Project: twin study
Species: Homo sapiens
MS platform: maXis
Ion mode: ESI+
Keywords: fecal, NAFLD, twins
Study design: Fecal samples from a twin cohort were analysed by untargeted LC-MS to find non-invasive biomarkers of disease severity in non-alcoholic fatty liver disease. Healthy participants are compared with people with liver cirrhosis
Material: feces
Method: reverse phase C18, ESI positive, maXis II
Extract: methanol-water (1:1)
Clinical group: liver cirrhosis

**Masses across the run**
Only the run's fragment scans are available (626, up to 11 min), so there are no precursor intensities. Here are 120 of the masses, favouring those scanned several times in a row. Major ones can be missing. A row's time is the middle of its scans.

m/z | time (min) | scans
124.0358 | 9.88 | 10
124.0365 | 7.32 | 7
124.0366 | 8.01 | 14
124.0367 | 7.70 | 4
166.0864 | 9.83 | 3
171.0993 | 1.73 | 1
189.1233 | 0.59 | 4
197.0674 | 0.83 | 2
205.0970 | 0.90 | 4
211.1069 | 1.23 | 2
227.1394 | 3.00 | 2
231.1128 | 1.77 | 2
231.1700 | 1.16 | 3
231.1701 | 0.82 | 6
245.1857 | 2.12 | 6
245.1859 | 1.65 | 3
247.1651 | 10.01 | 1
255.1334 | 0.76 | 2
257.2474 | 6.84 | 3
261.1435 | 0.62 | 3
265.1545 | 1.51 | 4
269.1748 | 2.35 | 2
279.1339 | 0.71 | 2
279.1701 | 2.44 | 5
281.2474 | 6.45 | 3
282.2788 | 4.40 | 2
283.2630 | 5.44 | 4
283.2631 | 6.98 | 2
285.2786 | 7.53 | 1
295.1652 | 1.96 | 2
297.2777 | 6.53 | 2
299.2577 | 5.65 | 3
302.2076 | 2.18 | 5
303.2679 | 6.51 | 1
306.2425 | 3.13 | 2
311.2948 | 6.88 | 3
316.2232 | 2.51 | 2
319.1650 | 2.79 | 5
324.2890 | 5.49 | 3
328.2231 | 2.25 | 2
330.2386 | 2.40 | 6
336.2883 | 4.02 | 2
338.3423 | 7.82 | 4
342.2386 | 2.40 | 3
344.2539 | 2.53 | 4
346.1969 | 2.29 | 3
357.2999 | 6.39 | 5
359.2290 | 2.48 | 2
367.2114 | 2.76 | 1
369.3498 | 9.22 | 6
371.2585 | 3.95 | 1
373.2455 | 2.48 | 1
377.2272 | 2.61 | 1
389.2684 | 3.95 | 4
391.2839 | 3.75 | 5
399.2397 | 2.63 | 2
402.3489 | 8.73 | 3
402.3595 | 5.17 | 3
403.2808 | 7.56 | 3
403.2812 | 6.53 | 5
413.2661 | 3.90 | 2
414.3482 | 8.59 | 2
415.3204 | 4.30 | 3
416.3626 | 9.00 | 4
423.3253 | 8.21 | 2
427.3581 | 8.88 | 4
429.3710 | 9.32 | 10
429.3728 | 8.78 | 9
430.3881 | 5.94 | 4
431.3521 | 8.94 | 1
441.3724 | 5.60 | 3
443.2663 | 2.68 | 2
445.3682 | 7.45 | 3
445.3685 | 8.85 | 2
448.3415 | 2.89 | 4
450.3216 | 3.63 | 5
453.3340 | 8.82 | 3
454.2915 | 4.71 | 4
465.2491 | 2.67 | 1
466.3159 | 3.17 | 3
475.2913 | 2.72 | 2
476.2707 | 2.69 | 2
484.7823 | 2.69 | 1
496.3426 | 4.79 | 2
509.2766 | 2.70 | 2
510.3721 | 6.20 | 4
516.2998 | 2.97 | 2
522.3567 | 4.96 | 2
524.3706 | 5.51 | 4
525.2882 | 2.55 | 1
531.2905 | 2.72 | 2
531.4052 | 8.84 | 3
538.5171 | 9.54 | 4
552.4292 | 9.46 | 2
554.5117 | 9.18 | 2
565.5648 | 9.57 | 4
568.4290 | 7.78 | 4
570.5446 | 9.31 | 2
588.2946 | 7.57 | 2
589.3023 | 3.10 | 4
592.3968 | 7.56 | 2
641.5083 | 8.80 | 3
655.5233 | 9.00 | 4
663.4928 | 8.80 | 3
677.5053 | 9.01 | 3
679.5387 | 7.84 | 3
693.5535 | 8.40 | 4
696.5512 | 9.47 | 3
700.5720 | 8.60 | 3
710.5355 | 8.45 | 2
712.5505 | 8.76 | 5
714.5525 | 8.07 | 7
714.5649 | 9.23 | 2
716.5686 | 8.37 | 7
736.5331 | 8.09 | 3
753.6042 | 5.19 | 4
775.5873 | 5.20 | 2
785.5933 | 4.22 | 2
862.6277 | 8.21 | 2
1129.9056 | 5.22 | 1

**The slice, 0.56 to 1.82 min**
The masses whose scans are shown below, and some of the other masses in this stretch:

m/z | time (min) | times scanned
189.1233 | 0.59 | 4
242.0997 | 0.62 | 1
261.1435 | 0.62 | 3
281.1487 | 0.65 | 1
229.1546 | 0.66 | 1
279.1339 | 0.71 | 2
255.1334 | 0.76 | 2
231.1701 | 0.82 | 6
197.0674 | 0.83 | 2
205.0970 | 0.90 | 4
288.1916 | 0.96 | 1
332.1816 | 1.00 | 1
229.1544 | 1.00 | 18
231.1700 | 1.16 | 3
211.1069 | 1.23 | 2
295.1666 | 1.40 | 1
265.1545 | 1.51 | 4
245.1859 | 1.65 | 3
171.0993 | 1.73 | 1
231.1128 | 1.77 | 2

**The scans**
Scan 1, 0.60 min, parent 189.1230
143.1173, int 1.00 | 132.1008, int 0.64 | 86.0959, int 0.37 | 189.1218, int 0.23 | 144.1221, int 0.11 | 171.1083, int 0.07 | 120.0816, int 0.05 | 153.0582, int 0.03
Level 2: Gly-Leu | C8H16N2O3 | [M+H]+ | CC(C)CC(NC(=O)CN)C(=O)O Stereochemistry is not determined. (Organic acids and derivatives > Carboxylic acids and derivatives).
Assigned peaks: 189.1218 = C8H17N2O3+ precursor | 143.1173 = C7H15N2O+ | 132.1008 = C6H14NO2+ | 86.0959 = C5H12N+

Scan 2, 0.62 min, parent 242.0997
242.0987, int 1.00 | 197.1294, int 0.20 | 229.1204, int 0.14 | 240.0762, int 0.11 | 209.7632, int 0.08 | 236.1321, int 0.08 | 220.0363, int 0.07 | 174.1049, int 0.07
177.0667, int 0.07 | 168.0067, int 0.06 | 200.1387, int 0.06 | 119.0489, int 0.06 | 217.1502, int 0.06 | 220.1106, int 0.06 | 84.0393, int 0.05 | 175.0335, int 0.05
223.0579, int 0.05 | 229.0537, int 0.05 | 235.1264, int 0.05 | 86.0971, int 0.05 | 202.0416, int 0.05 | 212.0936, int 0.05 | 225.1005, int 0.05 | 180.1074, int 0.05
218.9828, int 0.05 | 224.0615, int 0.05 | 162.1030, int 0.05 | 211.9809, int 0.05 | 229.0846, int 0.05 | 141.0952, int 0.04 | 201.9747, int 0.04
Composition C9H17NNaO5+; not identified further. This ion alone may not settle the call.

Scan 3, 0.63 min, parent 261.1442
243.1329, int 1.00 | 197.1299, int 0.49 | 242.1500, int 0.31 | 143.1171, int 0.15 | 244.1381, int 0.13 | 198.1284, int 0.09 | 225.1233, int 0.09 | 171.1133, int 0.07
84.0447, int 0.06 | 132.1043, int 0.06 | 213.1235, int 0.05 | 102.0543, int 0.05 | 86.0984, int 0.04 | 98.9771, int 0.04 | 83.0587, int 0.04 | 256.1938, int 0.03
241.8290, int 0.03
C11H21N2O5+; most likely C11H20N2O5 as [M+H]+. No structure assigned. Class: Carboxylic acids and derivatives. A better scan would help confirm this.
Ranked candidates for C11H20N2O5 [M+H]+: gamma-Glutamylleucine, CC(C)CC(NC(=O)CCC(N)C(=O)O)C(=O)O (0.27) | Glu-Leu, CC(C)CC(NC(=O)C(N)CCC(=O)O)C(=O)O (0.07) | gamma-Glu-Ile, CCC(C)C(NC(=O)CCC(N)C(=O)O)C(=O)O (0.05) | other (0.61)
Assigned peaks: 243.1329 = C11H19N2O4+ | 225.1233 = C11H17N2O3+ | 213.1235 = C10H17N2O3+ | 171.1133 = C8H15N2O2+ | 143.1171 = C7H15N2O+ | 102.0543 = C4H8NO2+ | 84.0447 = C4H6NO+

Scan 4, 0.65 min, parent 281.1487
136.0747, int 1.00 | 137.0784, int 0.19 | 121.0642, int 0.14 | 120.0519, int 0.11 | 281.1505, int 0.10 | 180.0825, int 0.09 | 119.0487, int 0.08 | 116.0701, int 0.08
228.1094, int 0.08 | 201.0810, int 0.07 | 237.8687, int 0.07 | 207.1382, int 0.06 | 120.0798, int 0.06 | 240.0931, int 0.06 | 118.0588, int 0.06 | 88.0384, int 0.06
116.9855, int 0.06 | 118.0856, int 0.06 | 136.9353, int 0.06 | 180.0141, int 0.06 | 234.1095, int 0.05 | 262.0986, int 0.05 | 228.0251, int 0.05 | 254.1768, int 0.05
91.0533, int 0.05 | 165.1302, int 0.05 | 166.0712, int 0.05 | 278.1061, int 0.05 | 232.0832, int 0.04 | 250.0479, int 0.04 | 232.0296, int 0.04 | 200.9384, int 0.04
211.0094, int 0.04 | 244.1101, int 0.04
C14H21N2O4+; most likely C14H20N2O4 as [M+H]+. No structure assigned. Class: Carboxylic acids and derivatives.
Ranked candidates for C14H20N2O4 [M+H]+: Tyrosyl-Valine, CC(C)C(NC(=O)C(N)Cc1ccc(O)cc1)C(=O)O (0.24) | other (0.76)
Assigned peaks: 281.1505 = C14H21N2O4+ precursor | 207.1382 = C13H19O2+ | 136.0747 = C8H10NO+ | 121.0642 = C8H9O+ | 120.0798 = C8H10N+ | 119.0487 = C8H7O+ | 118.0856 = C5H12NO2+ | 116.0701 = C5H10NO2+ | 91.0533 = C7H7+ | 88.0384 = C3H6NO2+

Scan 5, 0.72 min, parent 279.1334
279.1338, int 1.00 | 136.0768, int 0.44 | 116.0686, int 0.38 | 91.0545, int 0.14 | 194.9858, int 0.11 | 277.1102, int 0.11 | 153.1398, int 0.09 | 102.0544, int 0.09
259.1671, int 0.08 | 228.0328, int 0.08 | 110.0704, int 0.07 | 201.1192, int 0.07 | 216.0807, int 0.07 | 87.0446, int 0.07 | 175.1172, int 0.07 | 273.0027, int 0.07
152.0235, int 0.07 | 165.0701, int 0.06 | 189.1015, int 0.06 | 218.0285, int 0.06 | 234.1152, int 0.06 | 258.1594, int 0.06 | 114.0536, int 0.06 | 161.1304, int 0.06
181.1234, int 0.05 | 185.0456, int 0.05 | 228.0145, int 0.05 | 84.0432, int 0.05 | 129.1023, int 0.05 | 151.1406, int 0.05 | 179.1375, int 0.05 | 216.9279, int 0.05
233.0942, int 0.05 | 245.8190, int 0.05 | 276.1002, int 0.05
Composition C14H19N2O4+; not identified further. A better scan would help confirm this.

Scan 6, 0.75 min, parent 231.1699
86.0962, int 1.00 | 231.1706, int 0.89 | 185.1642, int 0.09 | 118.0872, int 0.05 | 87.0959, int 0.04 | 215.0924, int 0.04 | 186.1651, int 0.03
C11H23N2O3+; most likely C11H22N2O3 as [M+H]+. No structure assigned. Class: Carboxylic acids and derivatives. A better scan would help confirm this.
Assigned peaks: 231.1706 = C11H23N2O3+ precursor | 185.1642 = C10H21N2O+ | 86.0962 = C5H12N+

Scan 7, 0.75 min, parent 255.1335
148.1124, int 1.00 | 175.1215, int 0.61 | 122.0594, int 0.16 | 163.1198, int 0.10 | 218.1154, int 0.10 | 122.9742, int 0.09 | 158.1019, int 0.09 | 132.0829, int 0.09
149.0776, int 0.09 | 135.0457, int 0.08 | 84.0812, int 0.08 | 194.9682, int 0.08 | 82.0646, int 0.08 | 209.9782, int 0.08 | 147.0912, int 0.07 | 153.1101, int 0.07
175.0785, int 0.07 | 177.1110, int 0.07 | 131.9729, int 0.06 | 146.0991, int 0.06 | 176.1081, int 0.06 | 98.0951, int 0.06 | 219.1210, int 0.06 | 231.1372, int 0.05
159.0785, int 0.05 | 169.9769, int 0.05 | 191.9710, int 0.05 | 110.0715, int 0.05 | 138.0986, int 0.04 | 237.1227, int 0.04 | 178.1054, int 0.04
[M+H]+ of C12H18N2O4; best candidate, uncertain: pyrraline, NC(CCCCn1c(C=O)ccc1CO)C(=O)O.
Ranked candidates for C12H18N2O4 [M+H]+: pyrraline, NC(CCCCn1c(C=O)ccc1CO)C(=O)O (0.53) | other (0.47)
Assigned peaks: 237.1227 = C12H17N2O3+ | 177.1110 = C8H17O4+ | 175.1215 = C11H15N2+ | 148.1124 = C10H14N+ | 147.0912 = C9H11N2+ | 122.0594 = C7H8NO+ | 84.0812 = C5H10N+ | 82.0646 = C5H8N+

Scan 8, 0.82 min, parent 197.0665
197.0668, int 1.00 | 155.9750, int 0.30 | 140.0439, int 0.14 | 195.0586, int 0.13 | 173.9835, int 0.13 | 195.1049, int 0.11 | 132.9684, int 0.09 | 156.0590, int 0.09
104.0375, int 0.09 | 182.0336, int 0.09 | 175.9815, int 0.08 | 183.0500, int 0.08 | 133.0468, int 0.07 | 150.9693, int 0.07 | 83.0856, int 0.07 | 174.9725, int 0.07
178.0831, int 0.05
Composition C7H9N4O3+; not identified further. A better scan would help confirm this.

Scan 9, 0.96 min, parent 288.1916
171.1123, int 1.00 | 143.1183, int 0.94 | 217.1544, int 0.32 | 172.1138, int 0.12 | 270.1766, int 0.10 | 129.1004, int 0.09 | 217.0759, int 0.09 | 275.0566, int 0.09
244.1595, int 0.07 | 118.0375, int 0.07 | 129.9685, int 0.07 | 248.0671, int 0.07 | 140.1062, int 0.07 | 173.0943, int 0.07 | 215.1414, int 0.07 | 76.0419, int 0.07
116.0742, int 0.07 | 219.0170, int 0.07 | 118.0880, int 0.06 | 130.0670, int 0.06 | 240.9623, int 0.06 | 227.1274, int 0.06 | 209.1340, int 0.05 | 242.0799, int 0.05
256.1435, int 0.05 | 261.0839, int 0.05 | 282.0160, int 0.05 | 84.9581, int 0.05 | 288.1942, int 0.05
C13H26N3O4+; most likely C13H25N3O4 as [M+H]+. No structure assigned.
Ranked candidates for C13H25N3O4 [M+H]+: Gly-Ile-Val, CCC(C)C(NC(=O)CN)C(=O)NC(C(=O)O)C(C)C (0.16) | Gly-Leu-Val, CC(C)CC(NC(=O)CN)C(=O)NC(C(=O)O)C(C)C (0.11) | Ala-Val-Val, CC(N)C(=O)NC(C(=O)NC(C(=O)O)C(C)C)C(C)C (0.05) | CNCC(=O)NC(C(=O)NC(C(=O)O)C(C)C)C(C)C (in silico) (0.03) | other (0.65)
Assigned peaks: 288.1942 = C13H26N3O4+ precursor | 227.1274 = C12H19O4+ | 217.1544 = C10H21N2O3+ | 171.1123 = C8H15N2O2+ | 143.1183 = C7H15N2O+ | 140.1062 = C8H14NO+

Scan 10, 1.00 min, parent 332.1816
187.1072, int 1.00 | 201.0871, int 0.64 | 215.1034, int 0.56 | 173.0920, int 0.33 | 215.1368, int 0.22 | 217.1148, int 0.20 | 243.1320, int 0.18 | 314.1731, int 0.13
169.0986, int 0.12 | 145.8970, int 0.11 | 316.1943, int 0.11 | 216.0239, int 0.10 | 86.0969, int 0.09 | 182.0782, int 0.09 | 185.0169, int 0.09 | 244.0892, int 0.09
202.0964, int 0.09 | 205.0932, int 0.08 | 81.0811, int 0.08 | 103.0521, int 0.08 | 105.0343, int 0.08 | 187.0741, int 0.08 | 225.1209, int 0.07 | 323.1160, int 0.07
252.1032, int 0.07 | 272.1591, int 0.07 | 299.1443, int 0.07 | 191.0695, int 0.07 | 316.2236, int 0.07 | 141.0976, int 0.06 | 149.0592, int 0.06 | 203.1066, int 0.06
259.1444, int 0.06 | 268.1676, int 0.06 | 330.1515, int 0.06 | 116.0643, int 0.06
Composition C14H26N3O6+; not identified further.
Assigned peaks: 272.1591 = C12H22N3O4+ | 243.1320 = C11H19N2O4+ | 215.1034 = C9H15N2O4+ | 203.1066 = C13H15O2+ | 202.0964 = C11H12N3O+ | 201.0871 = C8H13N2O4+ | 191.0695 = C11H11O3+ | 187.1072 = C8H15N2O3+ | 187.0741 = C12H11O2+ | 173.0920 = C7H13N2O3+ | 149.0592 = C9H9O2+ | 86.0969 = C5H12N+

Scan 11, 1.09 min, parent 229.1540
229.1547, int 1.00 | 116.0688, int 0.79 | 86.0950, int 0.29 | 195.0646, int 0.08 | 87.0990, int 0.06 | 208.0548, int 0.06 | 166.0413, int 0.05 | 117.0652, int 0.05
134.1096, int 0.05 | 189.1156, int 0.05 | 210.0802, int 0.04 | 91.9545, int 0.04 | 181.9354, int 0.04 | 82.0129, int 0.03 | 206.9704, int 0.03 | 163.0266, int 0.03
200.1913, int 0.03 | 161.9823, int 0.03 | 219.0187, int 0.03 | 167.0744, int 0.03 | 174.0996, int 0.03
Composition C11H21N2O3+; not identified further. A better scan would help confirm this.

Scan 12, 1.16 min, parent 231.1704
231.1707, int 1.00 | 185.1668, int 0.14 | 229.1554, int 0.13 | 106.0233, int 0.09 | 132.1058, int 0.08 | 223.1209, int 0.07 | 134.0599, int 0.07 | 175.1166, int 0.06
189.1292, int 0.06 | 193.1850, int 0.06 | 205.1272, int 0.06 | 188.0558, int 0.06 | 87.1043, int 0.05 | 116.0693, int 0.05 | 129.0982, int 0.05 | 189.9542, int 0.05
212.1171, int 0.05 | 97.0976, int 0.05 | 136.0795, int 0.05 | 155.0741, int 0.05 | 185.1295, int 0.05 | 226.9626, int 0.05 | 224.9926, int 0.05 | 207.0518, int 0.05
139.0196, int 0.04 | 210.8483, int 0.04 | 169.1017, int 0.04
Composition C11H23N2O3+; not identified further. A better scan would help confirm this.

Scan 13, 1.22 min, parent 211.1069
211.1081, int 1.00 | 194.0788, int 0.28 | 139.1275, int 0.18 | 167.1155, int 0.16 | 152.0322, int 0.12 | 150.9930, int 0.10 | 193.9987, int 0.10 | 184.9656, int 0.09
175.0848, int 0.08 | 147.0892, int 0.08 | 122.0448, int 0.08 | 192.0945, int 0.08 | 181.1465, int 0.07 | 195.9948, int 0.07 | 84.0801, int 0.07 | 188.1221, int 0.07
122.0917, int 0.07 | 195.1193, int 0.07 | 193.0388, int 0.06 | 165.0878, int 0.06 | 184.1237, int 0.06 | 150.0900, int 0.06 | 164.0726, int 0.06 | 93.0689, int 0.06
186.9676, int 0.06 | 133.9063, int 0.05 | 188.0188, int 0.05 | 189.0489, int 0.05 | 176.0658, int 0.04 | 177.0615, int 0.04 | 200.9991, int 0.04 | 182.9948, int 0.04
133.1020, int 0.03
Ion formula probably C10H15N2O3+.

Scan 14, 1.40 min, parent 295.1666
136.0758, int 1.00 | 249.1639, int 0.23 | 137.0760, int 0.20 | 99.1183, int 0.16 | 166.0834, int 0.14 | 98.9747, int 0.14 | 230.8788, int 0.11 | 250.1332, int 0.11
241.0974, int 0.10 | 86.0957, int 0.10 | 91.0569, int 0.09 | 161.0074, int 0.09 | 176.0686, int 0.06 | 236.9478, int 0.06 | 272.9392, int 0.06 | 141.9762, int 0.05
Ion formula probably C15H23N2O4+.

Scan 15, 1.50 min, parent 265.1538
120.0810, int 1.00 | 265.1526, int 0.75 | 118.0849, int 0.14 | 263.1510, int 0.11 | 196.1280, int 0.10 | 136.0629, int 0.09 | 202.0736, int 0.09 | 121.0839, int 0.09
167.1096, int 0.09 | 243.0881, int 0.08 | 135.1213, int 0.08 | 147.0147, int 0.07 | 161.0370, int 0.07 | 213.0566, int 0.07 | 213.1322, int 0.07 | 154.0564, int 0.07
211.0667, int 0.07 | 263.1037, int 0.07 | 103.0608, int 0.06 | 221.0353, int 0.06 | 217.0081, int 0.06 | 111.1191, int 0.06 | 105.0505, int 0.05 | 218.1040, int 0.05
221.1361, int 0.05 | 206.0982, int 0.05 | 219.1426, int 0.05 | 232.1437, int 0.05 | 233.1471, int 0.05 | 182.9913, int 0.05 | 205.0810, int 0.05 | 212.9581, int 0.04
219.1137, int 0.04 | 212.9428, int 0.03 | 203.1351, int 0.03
C14H21N2O3+; most likely C14H20N2O3 as [M+H]+. No structure assigned. Class: Carboxylic acids and derivatives.
Ranked candidates for C14H20N2O3 [M+H]+: Phenylalanylvaline, CC(C)C(NC(=O)C(N)Cc1ccccc1)C(=O)O (0.16) | other (0.84)
Assigned peaks: 219.1137 = C12H15N2O2+ | 120.0810 = C8H10N+ | 118.0849 = C5H12NO2+

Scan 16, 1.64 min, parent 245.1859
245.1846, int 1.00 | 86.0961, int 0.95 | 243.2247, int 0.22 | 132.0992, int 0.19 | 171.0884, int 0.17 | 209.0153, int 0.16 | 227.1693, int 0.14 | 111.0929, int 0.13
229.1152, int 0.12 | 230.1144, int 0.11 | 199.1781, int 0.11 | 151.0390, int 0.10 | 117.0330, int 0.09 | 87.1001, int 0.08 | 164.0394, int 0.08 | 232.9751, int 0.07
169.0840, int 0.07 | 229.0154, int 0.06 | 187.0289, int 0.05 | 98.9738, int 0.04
C12H25N2O3+; most likely C12H24N2O3 as [M+H]+. No structure assigned.

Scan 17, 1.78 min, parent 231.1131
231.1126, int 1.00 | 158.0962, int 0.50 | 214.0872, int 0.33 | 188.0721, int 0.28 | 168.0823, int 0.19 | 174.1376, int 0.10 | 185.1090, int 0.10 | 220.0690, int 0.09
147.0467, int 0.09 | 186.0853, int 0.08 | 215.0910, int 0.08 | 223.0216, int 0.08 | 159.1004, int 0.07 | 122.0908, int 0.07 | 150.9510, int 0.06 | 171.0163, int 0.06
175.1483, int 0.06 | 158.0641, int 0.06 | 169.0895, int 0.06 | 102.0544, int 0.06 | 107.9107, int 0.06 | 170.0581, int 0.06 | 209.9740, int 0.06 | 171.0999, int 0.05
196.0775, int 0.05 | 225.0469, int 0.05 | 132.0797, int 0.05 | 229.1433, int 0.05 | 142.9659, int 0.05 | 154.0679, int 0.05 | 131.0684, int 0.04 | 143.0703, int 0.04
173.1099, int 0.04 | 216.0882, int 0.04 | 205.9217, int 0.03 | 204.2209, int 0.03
C13H15N2O2+; most likely C13H14N2O2 as [M+H]+. No structure assigned.

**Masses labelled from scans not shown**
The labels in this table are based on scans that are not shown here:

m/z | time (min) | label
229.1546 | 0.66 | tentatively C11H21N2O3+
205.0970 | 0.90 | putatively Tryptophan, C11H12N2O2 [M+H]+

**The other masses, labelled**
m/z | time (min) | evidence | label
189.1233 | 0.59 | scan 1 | putatively Gly-Leu or an isomer, C8H16N2O3 [M+H]+
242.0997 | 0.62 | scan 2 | probably C9H17NNaO5+
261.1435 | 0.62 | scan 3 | probably C11H20N2O5 [M+H]+
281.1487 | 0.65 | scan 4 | probably C14H20N2O4 [M+H]+
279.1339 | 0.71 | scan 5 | probably C14H19N2O4+
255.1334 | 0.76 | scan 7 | tentatively pyrraline, C12H18N2O4 [M+H]+
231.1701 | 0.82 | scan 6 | probably C11H22N2O3 [M+H]+
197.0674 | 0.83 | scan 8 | probably C7H9N4O3+
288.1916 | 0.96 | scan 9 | probably C13H25N3O4 [M+H]+
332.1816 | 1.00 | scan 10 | C14H26N3O6+
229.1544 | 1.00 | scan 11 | probably C11H21N2O3+
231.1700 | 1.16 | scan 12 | probably C11H23N2O3+
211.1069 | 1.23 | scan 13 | tentatively C10H15N2O3+
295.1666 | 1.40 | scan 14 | tentatively C15H23N2O4+
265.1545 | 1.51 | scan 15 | probably C14H20N2O3 [M+H]+
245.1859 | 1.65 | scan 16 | probably C12H24N2O3 [M+H]+
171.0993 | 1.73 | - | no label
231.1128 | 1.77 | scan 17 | probably C13H14N2O2 [M+H]+